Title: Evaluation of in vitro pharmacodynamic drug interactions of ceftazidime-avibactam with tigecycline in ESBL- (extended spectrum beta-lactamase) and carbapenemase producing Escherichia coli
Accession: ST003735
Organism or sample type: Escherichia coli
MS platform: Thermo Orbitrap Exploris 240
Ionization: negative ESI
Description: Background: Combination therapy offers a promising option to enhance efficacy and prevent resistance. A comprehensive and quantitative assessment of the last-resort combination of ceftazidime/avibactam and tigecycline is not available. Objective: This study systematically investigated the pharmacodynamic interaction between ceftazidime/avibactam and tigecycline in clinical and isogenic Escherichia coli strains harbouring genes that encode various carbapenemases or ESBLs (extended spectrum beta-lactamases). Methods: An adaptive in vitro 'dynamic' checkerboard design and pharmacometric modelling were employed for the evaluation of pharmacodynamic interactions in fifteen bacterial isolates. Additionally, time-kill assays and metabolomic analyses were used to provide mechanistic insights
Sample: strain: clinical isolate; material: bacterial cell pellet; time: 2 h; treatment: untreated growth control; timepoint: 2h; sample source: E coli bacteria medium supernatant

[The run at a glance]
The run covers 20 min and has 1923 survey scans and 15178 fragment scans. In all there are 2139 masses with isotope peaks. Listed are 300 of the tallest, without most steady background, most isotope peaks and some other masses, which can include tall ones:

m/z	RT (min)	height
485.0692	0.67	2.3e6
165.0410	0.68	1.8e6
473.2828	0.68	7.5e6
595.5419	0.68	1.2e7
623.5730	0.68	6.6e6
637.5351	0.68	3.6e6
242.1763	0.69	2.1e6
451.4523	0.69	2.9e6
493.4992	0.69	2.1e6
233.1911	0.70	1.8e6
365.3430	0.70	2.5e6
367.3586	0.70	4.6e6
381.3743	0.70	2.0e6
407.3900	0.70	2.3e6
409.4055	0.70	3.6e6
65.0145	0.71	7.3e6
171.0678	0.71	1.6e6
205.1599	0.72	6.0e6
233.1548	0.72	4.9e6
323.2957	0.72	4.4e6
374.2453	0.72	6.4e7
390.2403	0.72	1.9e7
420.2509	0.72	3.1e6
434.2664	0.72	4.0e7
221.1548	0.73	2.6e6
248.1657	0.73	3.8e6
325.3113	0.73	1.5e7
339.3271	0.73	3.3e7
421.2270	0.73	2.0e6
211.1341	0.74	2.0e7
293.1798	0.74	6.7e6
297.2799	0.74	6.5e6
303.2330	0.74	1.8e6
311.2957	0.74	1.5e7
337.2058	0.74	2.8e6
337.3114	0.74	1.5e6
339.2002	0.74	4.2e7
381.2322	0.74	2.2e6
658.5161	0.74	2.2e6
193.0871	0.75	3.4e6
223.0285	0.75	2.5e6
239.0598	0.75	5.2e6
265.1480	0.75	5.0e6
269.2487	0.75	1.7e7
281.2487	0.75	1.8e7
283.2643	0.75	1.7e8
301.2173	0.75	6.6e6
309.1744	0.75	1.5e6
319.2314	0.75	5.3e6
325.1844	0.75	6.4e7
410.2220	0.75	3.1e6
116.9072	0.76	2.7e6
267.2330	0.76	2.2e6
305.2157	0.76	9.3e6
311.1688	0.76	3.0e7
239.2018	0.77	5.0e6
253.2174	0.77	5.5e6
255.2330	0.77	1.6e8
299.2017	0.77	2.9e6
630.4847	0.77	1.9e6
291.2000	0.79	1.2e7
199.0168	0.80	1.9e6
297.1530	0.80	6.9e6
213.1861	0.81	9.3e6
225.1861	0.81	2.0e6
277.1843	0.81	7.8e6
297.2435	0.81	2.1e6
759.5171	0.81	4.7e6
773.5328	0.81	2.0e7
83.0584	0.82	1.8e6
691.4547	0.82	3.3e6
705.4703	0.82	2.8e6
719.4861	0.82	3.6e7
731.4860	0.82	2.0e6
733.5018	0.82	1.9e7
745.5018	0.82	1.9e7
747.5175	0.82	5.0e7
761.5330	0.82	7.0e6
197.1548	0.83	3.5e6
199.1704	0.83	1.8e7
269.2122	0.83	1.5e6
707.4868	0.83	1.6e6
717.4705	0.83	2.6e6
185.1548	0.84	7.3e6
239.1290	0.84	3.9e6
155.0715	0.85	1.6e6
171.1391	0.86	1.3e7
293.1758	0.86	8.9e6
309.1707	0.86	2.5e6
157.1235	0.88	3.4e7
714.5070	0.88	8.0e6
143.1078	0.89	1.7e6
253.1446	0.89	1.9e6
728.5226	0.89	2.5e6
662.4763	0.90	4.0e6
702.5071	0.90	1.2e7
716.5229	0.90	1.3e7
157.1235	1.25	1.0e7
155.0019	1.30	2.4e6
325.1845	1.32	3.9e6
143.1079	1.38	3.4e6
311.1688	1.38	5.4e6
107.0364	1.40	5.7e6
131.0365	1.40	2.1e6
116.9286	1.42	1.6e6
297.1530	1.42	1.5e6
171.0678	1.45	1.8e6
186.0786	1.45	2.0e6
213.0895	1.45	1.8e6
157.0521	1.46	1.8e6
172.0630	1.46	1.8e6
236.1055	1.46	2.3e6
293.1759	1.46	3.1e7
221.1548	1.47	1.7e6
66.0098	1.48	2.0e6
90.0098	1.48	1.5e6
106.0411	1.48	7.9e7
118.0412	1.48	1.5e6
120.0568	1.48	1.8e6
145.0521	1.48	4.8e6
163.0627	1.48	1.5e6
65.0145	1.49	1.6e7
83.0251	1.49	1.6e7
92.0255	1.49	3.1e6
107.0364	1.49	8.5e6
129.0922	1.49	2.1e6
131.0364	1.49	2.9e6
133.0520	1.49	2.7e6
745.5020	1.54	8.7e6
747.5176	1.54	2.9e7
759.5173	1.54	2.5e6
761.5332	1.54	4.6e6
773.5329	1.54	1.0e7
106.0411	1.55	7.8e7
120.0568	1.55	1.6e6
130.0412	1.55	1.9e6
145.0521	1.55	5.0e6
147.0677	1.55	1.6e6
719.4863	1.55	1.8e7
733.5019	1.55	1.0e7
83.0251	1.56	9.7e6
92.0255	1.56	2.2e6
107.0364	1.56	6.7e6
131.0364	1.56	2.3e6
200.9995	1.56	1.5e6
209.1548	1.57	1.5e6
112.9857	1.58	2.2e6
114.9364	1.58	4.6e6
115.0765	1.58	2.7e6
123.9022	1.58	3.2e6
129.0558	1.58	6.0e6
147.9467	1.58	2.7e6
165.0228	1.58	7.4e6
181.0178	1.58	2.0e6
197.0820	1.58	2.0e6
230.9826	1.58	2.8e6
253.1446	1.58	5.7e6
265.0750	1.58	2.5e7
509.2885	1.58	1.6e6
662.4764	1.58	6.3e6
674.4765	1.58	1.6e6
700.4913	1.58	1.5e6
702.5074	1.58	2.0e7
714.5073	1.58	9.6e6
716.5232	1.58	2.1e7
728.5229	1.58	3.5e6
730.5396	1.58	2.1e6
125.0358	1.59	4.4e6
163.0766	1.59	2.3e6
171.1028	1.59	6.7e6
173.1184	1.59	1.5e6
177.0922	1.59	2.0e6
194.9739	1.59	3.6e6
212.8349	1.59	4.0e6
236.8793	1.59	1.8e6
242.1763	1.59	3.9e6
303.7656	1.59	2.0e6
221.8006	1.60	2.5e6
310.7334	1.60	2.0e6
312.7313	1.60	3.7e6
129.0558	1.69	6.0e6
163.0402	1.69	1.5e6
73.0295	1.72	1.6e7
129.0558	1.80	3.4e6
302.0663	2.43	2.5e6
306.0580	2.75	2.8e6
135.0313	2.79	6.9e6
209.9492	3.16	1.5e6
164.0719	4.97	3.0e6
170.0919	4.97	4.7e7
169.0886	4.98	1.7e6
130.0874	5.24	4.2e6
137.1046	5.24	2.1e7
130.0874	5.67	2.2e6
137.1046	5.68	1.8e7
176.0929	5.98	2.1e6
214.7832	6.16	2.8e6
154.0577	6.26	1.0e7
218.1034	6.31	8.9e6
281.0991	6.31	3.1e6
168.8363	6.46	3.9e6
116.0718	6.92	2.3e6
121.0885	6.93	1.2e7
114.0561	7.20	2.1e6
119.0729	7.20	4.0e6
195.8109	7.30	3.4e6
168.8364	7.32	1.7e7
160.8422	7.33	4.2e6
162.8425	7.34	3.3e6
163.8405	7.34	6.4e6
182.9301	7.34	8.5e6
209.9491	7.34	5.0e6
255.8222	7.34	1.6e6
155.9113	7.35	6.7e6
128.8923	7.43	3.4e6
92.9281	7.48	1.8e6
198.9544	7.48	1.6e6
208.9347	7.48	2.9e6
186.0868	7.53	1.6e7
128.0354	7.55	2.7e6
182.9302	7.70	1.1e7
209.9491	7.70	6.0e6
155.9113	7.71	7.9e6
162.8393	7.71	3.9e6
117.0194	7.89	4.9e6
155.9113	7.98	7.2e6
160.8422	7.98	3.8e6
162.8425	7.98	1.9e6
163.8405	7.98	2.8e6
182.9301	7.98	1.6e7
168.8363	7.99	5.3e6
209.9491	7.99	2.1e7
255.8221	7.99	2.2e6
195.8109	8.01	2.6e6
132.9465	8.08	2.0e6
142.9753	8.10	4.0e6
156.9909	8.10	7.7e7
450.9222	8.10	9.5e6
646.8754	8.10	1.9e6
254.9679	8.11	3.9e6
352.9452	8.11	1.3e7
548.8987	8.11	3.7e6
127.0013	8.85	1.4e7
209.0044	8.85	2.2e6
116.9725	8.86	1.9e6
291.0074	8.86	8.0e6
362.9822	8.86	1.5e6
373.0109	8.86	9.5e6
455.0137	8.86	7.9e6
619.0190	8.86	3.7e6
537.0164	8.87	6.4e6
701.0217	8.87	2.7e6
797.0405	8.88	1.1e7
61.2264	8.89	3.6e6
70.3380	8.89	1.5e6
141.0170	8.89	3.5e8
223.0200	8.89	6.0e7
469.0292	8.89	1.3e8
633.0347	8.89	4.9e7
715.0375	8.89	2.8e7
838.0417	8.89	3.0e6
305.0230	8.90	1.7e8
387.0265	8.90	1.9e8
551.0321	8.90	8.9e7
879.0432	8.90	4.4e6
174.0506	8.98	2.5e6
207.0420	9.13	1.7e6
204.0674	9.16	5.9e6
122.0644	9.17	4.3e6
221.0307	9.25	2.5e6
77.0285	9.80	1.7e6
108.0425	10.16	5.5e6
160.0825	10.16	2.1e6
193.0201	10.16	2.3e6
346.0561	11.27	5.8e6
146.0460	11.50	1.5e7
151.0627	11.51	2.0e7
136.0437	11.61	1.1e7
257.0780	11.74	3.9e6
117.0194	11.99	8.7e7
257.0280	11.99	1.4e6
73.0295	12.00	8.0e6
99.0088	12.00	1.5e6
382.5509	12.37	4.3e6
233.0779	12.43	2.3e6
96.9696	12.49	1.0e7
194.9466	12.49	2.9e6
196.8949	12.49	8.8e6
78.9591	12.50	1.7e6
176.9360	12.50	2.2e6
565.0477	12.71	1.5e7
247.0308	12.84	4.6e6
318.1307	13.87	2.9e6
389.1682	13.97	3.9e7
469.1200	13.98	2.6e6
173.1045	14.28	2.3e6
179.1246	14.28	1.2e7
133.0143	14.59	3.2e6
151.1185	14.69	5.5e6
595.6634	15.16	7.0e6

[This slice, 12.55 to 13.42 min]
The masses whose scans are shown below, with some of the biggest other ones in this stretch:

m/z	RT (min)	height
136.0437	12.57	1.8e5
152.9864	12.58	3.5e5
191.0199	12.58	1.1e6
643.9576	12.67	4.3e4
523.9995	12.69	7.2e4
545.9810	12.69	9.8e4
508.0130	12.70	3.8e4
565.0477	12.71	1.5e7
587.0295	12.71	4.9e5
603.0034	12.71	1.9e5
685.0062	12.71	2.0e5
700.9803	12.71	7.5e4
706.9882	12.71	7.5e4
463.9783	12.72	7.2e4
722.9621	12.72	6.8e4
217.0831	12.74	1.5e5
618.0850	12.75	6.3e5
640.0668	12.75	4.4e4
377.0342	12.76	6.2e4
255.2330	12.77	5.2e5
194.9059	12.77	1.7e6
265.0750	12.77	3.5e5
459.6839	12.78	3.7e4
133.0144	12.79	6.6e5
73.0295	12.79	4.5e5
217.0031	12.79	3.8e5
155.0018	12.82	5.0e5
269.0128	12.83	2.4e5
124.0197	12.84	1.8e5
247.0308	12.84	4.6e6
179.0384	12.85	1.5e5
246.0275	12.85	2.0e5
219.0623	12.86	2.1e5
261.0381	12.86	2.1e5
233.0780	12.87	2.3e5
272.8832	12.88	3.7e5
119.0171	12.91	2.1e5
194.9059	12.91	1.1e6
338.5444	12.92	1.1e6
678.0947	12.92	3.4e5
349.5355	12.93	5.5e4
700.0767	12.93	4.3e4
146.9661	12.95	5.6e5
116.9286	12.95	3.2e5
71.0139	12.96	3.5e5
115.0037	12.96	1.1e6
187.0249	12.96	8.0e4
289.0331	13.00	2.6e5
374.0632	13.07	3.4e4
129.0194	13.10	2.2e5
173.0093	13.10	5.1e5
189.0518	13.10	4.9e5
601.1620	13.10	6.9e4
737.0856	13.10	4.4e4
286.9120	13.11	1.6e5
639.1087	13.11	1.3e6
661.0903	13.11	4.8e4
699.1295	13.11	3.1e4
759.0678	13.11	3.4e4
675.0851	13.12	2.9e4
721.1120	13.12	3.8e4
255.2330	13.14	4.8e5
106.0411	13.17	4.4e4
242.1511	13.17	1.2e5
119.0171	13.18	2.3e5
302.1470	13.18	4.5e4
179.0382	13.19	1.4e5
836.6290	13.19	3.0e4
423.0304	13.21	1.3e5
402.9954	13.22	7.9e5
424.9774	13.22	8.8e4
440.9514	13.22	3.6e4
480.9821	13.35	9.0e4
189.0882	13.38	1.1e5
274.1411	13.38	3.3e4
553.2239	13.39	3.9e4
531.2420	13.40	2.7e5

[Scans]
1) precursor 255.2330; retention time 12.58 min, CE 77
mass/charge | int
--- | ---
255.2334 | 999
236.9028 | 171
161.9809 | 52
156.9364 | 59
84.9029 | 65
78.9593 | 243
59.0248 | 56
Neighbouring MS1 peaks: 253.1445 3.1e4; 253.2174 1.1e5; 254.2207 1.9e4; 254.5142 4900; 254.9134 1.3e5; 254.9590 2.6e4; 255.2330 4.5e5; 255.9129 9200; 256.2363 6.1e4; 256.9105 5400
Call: Ion formula probably C16H31O2-.

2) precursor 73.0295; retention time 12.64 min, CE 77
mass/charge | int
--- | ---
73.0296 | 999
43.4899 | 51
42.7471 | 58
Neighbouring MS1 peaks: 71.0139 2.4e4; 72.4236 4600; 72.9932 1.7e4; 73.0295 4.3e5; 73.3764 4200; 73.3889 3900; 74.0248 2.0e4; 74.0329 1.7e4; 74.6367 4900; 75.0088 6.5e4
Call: Composition C3H5O2-; not identified further. A better scan would help confirm this.

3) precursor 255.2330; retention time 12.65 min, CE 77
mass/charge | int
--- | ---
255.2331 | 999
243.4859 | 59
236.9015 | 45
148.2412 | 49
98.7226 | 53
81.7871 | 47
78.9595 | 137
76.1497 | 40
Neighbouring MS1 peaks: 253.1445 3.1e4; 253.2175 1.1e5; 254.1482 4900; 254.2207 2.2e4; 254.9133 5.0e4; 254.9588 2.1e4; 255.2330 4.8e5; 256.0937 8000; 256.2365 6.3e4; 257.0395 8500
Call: Composition C16H31O2-; not identified further. A better scan would help confirm this.

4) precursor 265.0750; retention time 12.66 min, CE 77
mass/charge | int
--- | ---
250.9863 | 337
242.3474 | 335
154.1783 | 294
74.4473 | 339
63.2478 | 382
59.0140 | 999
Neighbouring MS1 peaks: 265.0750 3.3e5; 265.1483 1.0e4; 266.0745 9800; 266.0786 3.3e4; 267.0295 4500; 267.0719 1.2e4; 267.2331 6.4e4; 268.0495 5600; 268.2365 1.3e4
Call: Ion formula probably C10H17O6S-. Much of the strong signal is not assigned to this ion.

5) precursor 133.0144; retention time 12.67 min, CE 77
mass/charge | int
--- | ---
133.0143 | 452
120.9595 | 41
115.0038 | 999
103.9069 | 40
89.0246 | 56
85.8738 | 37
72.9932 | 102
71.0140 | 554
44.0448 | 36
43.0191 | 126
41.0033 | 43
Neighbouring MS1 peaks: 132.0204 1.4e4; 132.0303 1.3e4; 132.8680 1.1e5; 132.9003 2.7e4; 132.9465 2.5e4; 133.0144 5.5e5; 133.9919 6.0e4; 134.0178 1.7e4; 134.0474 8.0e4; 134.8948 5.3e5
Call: Level 2: Malic acid | C4H6O5 | [M-H]- | O=C(O)CC(O)C(=O)O.
Peak formulas, by exact mass: 41.0033 C2HO- | 43.0191 C2H3O- | 71.0140 C3H3O2- | 72.9932 C2HO3- | 89.0246 C3H5O3- | 115.0038 C4H3O4- | 133.0143 C4H5O5- (precursor)

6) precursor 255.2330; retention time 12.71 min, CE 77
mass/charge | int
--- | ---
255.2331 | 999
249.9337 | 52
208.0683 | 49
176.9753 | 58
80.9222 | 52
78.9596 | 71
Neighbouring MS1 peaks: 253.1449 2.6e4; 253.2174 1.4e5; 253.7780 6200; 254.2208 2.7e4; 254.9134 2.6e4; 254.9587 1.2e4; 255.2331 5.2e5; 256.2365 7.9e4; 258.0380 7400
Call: Ion formula probably C16H31O2-.

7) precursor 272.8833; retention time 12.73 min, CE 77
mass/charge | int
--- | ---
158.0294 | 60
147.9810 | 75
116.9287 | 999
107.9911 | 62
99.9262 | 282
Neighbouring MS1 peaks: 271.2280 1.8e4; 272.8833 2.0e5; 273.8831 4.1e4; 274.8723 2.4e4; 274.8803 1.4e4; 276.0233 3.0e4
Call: Likely inorganic or metal-containing ion. Confidence 0.65.

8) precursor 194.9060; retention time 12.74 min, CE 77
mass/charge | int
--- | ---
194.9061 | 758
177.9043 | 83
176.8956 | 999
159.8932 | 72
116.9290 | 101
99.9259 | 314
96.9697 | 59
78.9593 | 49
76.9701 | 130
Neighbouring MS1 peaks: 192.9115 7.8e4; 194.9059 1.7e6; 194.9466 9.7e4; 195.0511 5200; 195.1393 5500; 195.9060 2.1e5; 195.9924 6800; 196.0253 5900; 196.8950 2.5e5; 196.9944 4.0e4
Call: Likely inorganic or metal-containing ion. Confidence 0.80.

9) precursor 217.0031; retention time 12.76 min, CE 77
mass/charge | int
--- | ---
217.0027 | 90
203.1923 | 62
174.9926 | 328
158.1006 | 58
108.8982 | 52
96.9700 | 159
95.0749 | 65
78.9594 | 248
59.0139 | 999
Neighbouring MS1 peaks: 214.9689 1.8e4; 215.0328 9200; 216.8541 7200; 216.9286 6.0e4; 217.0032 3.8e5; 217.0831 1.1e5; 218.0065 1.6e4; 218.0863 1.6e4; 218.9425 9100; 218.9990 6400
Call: Likely inorganic or metal-containing ion. A better scan would help confirm this. Confidence 0.78.

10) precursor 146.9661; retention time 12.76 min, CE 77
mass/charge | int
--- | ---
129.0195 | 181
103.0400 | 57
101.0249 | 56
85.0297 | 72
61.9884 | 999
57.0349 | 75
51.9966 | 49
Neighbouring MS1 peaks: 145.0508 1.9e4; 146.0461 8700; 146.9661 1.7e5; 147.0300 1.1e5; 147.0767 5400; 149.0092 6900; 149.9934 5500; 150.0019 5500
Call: Unknown.

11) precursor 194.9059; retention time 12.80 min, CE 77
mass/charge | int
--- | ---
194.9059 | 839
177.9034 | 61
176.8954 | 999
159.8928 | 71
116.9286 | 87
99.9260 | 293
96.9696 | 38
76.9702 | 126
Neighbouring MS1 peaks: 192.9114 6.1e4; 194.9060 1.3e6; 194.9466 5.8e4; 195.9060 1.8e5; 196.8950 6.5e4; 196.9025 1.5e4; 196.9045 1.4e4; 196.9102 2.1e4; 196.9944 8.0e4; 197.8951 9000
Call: Likely inorganic or metal-containing ion. Confidence 0.80.

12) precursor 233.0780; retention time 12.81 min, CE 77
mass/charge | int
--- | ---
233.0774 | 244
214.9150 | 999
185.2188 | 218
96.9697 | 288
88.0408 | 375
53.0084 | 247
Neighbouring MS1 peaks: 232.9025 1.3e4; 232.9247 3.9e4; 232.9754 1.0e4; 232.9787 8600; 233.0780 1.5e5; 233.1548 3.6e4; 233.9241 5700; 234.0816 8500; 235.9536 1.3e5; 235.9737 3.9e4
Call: Ion formula probably C8H13N2O6-. Much of the strong signal is not assigned to this ion.

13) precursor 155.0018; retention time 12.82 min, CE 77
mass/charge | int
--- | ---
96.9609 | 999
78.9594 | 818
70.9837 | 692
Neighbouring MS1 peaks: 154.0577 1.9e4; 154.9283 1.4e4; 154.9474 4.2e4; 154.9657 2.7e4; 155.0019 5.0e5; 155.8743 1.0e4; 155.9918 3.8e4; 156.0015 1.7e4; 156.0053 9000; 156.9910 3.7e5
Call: Ion formula probably C3H7O5S-.

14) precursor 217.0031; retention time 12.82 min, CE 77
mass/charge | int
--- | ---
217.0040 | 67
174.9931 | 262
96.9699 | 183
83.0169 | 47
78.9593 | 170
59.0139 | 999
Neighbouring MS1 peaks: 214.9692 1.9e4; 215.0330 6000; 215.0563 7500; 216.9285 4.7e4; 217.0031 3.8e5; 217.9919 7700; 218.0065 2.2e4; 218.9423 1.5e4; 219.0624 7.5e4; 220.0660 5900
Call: Likely inorganic or metal-containing ion. A better scan would help confirm this. Confidence 0.78.

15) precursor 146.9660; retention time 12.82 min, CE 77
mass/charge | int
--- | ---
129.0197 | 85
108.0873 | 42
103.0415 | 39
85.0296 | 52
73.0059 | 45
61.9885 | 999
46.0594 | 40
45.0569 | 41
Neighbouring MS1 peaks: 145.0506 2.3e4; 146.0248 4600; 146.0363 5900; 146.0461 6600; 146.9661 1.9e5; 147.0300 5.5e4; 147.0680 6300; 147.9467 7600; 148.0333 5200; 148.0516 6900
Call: No annotation.

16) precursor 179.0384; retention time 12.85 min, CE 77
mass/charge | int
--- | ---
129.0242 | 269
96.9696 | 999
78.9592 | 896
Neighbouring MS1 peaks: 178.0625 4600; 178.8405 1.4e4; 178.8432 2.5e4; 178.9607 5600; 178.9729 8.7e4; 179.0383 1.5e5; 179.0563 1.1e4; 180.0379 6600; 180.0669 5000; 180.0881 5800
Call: Ion formula probably C6H11O4S-. Another ion of the same compound would help confirm this. Much of the strong signal is not assigned to this ion. The spectrum may be mixed.

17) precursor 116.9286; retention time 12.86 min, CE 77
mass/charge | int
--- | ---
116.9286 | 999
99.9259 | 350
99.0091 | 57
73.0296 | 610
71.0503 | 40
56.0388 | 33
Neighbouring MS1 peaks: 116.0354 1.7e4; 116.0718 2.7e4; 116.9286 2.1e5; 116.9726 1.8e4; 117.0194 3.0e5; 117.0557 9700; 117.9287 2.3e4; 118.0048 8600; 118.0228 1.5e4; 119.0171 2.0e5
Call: Not annotated. The spectrum may be mixed.

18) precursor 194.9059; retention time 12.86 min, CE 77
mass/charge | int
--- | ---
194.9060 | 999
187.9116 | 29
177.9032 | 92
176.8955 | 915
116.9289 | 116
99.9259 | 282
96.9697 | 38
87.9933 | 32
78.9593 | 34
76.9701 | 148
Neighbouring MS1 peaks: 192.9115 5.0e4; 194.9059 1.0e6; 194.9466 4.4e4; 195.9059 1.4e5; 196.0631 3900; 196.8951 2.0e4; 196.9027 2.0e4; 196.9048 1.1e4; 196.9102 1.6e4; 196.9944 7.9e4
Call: Likely inorganic or metal-containing ion. Confidence 0.80.

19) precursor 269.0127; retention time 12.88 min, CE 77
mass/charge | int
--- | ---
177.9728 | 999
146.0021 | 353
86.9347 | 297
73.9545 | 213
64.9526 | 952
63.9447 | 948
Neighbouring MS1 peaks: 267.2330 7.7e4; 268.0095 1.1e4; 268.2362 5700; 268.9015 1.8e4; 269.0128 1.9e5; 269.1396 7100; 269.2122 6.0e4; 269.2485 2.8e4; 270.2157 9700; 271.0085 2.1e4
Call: Likely inorganic or metal-containing ion. Confidence 0.80.

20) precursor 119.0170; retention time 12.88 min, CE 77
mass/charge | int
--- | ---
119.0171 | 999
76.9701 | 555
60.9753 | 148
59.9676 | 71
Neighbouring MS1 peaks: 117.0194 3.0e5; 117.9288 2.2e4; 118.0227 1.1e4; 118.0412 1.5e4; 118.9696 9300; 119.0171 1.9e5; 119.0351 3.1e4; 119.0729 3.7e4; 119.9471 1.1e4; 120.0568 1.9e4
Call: Ion formula probably C4H7O2S-. Confidence 0.51.
Peak formulas, by exact mass: 60.9753 CHOS- | 76.9701 CHO2S- | 119.0171 C4H7O2S- (precursor)

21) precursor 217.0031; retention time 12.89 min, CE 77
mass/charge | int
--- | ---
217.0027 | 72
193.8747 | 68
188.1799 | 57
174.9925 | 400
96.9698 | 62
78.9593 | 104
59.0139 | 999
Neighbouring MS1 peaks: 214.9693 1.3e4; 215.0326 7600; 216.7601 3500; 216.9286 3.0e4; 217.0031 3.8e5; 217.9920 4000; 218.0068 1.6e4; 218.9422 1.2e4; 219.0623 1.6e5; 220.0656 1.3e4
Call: Neutral losses: C2H2O to 174.9925.

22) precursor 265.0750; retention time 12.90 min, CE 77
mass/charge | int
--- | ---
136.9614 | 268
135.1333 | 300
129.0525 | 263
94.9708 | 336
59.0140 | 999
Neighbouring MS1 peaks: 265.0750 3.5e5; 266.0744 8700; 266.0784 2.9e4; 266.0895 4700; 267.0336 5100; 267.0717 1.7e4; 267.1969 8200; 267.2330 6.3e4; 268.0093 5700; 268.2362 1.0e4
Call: Composition C10H17O6S-; not identified further. A better scan would help confirm this. Much of the strong signal is not assigned to this ion.

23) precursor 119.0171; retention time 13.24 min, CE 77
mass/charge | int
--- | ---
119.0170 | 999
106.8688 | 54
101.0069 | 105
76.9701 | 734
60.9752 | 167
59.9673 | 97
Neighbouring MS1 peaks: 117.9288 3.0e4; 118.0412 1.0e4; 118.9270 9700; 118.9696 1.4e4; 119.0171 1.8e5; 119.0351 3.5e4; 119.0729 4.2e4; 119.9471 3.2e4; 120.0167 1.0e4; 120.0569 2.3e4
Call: Ion formula probably C4H7O2S-. Confidence 0.51.
Peak formulas, by exact mass: 60.9752 CHOS- | 76.9701 CHO2S- | 101.0069 C4H5OS- | 119.0170 C4H7O2S- (precursor)

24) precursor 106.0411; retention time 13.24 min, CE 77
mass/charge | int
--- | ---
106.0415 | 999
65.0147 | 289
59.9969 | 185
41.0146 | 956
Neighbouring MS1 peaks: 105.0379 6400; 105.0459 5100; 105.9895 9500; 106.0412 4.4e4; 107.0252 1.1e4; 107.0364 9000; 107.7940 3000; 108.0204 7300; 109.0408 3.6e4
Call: Likely formula C5H5N3 ([M-H]-, ion C5H4N3-). Confidence 0.94.
Peak formulas, by exact mass: 65.0147 C3HN2- | 106.0415 C5H4N3- (precursor)

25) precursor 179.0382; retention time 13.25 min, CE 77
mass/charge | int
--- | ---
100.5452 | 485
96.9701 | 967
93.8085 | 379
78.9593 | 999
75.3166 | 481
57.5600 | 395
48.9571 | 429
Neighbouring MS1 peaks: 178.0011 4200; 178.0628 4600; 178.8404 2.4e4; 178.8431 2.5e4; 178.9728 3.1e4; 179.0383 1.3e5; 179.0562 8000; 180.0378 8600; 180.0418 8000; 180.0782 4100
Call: Likely inorganic or metal-containing ion. Confidence 0.80.

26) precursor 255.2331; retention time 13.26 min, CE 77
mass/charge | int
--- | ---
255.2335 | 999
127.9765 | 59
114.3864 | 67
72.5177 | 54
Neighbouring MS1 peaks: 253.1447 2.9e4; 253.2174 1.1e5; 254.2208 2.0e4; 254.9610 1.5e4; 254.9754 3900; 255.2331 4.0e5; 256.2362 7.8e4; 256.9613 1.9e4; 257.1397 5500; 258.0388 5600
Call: Composition C16H31O2-; not identified further. A better scan would help confirm this.

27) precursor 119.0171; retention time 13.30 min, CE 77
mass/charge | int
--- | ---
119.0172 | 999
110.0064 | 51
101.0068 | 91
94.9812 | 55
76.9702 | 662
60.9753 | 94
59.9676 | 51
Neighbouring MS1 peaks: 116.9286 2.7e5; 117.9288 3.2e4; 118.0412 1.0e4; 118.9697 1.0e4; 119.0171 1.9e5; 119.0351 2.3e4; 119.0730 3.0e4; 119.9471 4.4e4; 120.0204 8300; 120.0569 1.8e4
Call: Ion formula probably C4H7O2S-. Confidence 0.51.
Peak formulas, by exact mass: 60.9753 CHOS- | 76.9702 CHO2S- | 101.0068 C4H5OS- | 119.0172 C4H7O2S- (precursor)

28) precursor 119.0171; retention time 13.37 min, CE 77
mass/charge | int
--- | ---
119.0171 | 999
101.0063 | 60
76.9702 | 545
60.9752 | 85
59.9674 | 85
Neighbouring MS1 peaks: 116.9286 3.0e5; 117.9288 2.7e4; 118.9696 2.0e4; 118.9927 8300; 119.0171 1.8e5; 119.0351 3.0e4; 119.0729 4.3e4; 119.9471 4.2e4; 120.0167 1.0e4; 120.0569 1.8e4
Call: Ion formula probably C4H7O2S-. Confidence 0.51.
Peak formulas, by exact mass: 60.9752 CHOS- | 76.9702 CHO2S- | 101.0063 C4H5OS- | 119.0171 C4H7O2S- (precursor)

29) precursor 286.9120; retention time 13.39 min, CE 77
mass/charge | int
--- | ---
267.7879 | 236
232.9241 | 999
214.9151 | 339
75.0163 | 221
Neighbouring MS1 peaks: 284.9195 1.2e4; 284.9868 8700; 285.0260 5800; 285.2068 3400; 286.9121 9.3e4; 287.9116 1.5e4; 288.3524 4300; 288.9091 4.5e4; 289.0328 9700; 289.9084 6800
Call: Likely inorganic or metal-containing ion. Confidence 0.65.

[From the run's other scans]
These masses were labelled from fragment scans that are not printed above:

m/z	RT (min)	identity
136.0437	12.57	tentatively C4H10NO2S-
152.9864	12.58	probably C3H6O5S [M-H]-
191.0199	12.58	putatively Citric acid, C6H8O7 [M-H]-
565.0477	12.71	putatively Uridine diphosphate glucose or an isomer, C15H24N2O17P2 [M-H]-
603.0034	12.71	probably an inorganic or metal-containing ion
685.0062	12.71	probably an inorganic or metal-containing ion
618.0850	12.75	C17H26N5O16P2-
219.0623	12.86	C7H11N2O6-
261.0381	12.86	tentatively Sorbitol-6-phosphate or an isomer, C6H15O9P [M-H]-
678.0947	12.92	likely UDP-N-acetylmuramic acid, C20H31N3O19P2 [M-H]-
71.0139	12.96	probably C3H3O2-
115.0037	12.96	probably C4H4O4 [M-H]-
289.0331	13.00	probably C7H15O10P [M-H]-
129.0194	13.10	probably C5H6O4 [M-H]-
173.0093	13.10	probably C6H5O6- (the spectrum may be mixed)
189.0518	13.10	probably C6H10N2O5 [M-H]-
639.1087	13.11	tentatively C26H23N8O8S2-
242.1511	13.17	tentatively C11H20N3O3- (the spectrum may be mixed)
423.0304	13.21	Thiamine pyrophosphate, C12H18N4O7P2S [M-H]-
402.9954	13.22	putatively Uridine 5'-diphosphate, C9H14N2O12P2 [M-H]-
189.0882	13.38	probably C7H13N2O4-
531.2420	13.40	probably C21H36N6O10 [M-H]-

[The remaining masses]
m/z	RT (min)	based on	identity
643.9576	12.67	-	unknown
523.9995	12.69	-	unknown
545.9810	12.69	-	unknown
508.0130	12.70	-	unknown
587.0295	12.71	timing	probably [M+Na-2H]- of the molecule that gives 565.0477 (putatively Uridine diphosphate glucose or an isomer)
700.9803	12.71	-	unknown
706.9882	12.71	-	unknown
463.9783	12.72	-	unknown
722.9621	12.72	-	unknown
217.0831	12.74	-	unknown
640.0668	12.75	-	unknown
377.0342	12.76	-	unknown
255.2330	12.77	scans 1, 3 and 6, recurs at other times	tentatively C16H31O2- (perhaps background, or a peak's tail)
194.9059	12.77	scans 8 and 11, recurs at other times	probably an inorganic or metal-containing ion (perhaps background, or a peak's tail)
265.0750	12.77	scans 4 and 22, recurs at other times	tentatively C10H17O6S- (the spectrum may be mixed) (perhaps background, or a peak's tail)
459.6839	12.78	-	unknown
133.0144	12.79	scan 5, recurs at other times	putatively Malic acid, C4H6O5 [M-H]- (perhaps background, or a peak's tail)
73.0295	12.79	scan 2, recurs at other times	probably C3H5O2- (perhaps background, or a peak's tail)
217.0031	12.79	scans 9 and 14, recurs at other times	probably an inorganic or metal-containing ion (perhaps background, or a peak's tail)
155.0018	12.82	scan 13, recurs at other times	tentatively C3H7O5S- (perhaps background, or a peak's tail)
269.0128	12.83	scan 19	probably an inorganic or metal-containing ion
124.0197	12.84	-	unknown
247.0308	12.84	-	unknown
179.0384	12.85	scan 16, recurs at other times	tentatively C6H11O4S- (the spectrum may be mixed) (perhaps background, or a peak's tail)
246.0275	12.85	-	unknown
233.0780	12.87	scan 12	tentatively C8H13N2O6- (the spectrum may be mixed)
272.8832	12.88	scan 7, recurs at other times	probably an inorganic or metal-containing ion (perhaps background, or a peak's tail)
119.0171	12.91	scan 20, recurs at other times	tentatively C4H7O2S- (perhaps background, or a peak's tail)
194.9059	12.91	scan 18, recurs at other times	probably an inorganic or metal-containing ion (perhaps background, or a peak's tail)
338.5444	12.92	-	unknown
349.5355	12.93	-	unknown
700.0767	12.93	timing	probably [M+Na-2H]- of the molecule that gives 678.0947 (likely UDP-N-acetylmuramic acid)
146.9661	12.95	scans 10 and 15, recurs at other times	unknown (perhaps background, or a peak's tail)
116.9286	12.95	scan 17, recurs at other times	unknown (perhaps background, or a peak's tail)
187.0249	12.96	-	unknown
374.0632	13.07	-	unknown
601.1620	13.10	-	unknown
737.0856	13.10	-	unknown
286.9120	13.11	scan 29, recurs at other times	probably an inorganic or metal-containing ion (perhaps background, or a peak's tail)
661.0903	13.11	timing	probably [M+Na-2H]- of the molecule that gives 639.1087 (tentatively C26H24N8O8S2)
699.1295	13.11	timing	probably [M+CH3COO]- of the molecule that gives 639.1087 (tentatively C26H24N8O8S2)
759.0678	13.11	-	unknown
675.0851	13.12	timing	probably [M+Cl]- of the molecule that gives 639.1087 (tentatively C26H24N8O8S2)
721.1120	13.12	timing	probably [M-H+CH3COONa]- of the molecule that gives 639.1087 (tentatively C26H24N8O8S2)
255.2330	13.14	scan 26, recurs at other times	probably C16H31O2- (perhaps background, or a peak's tail)
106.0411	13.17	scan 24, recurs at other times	probably C5H5N3 [M-H]- (perhaps background, or a peak's tail)
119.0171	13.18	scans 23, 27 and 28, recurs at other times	tentatively C4H7O2S- (perhaps background, or a peak's tail)
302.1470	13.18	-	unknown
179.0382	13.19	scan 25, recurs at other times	probably an inorganic or metal-containing ion (perhaps background, or a peak's tail)
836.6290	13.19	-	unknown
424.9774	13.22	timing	probably [M+Na-2H]- of the molecule that gives 402.9954 (putatively Uridine 5'-diphosphate)
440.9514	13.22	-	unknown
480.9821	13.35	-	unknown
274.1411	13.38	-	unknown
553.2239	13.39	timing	probably [M+Na-2H]- of the molecule that gives 531.2420 (C21H36N6O10)

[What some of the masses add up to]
- At 12.71 min, 2 masses probably come from one molecule, putatively Uridine diphosphate glucose or an isomer (C15H24N2O17P2): 565.0477 [M-H]- and 587.0295 [M+Na-2H]-.
- At 12.92 min, 2 masses probably come from one molecule, likely UDP-N-acetylmuramic acid (C20H31N3O19P2): 678.0947 [M-H]- and 700.0767 [M+Na-2H]-.
- At 13.11 min, 5 masses probably come from one molecule, C26H24N8O8S2: 639.1087 [M-H]-, 699.1295 [M+CH3COO]-, 675.0851 [M+Cl]-, 661.0903 [M+Na-2H]- and 721.1120 [M-H+CH3COONa]-.
- At 13.22 min, 2 masses probably come from one molecule, putatively Uridine 5'-diphosphate (C9H14N2O12P2): 402.9954 [M-H]- and 424.9774 [M+Na-2H]-.
- At 13.40 min, 2 masses probably come from one molecule, C21H36N6O10: 531.2420 [M-H]- and 553.2239 [M+Na-2H]-.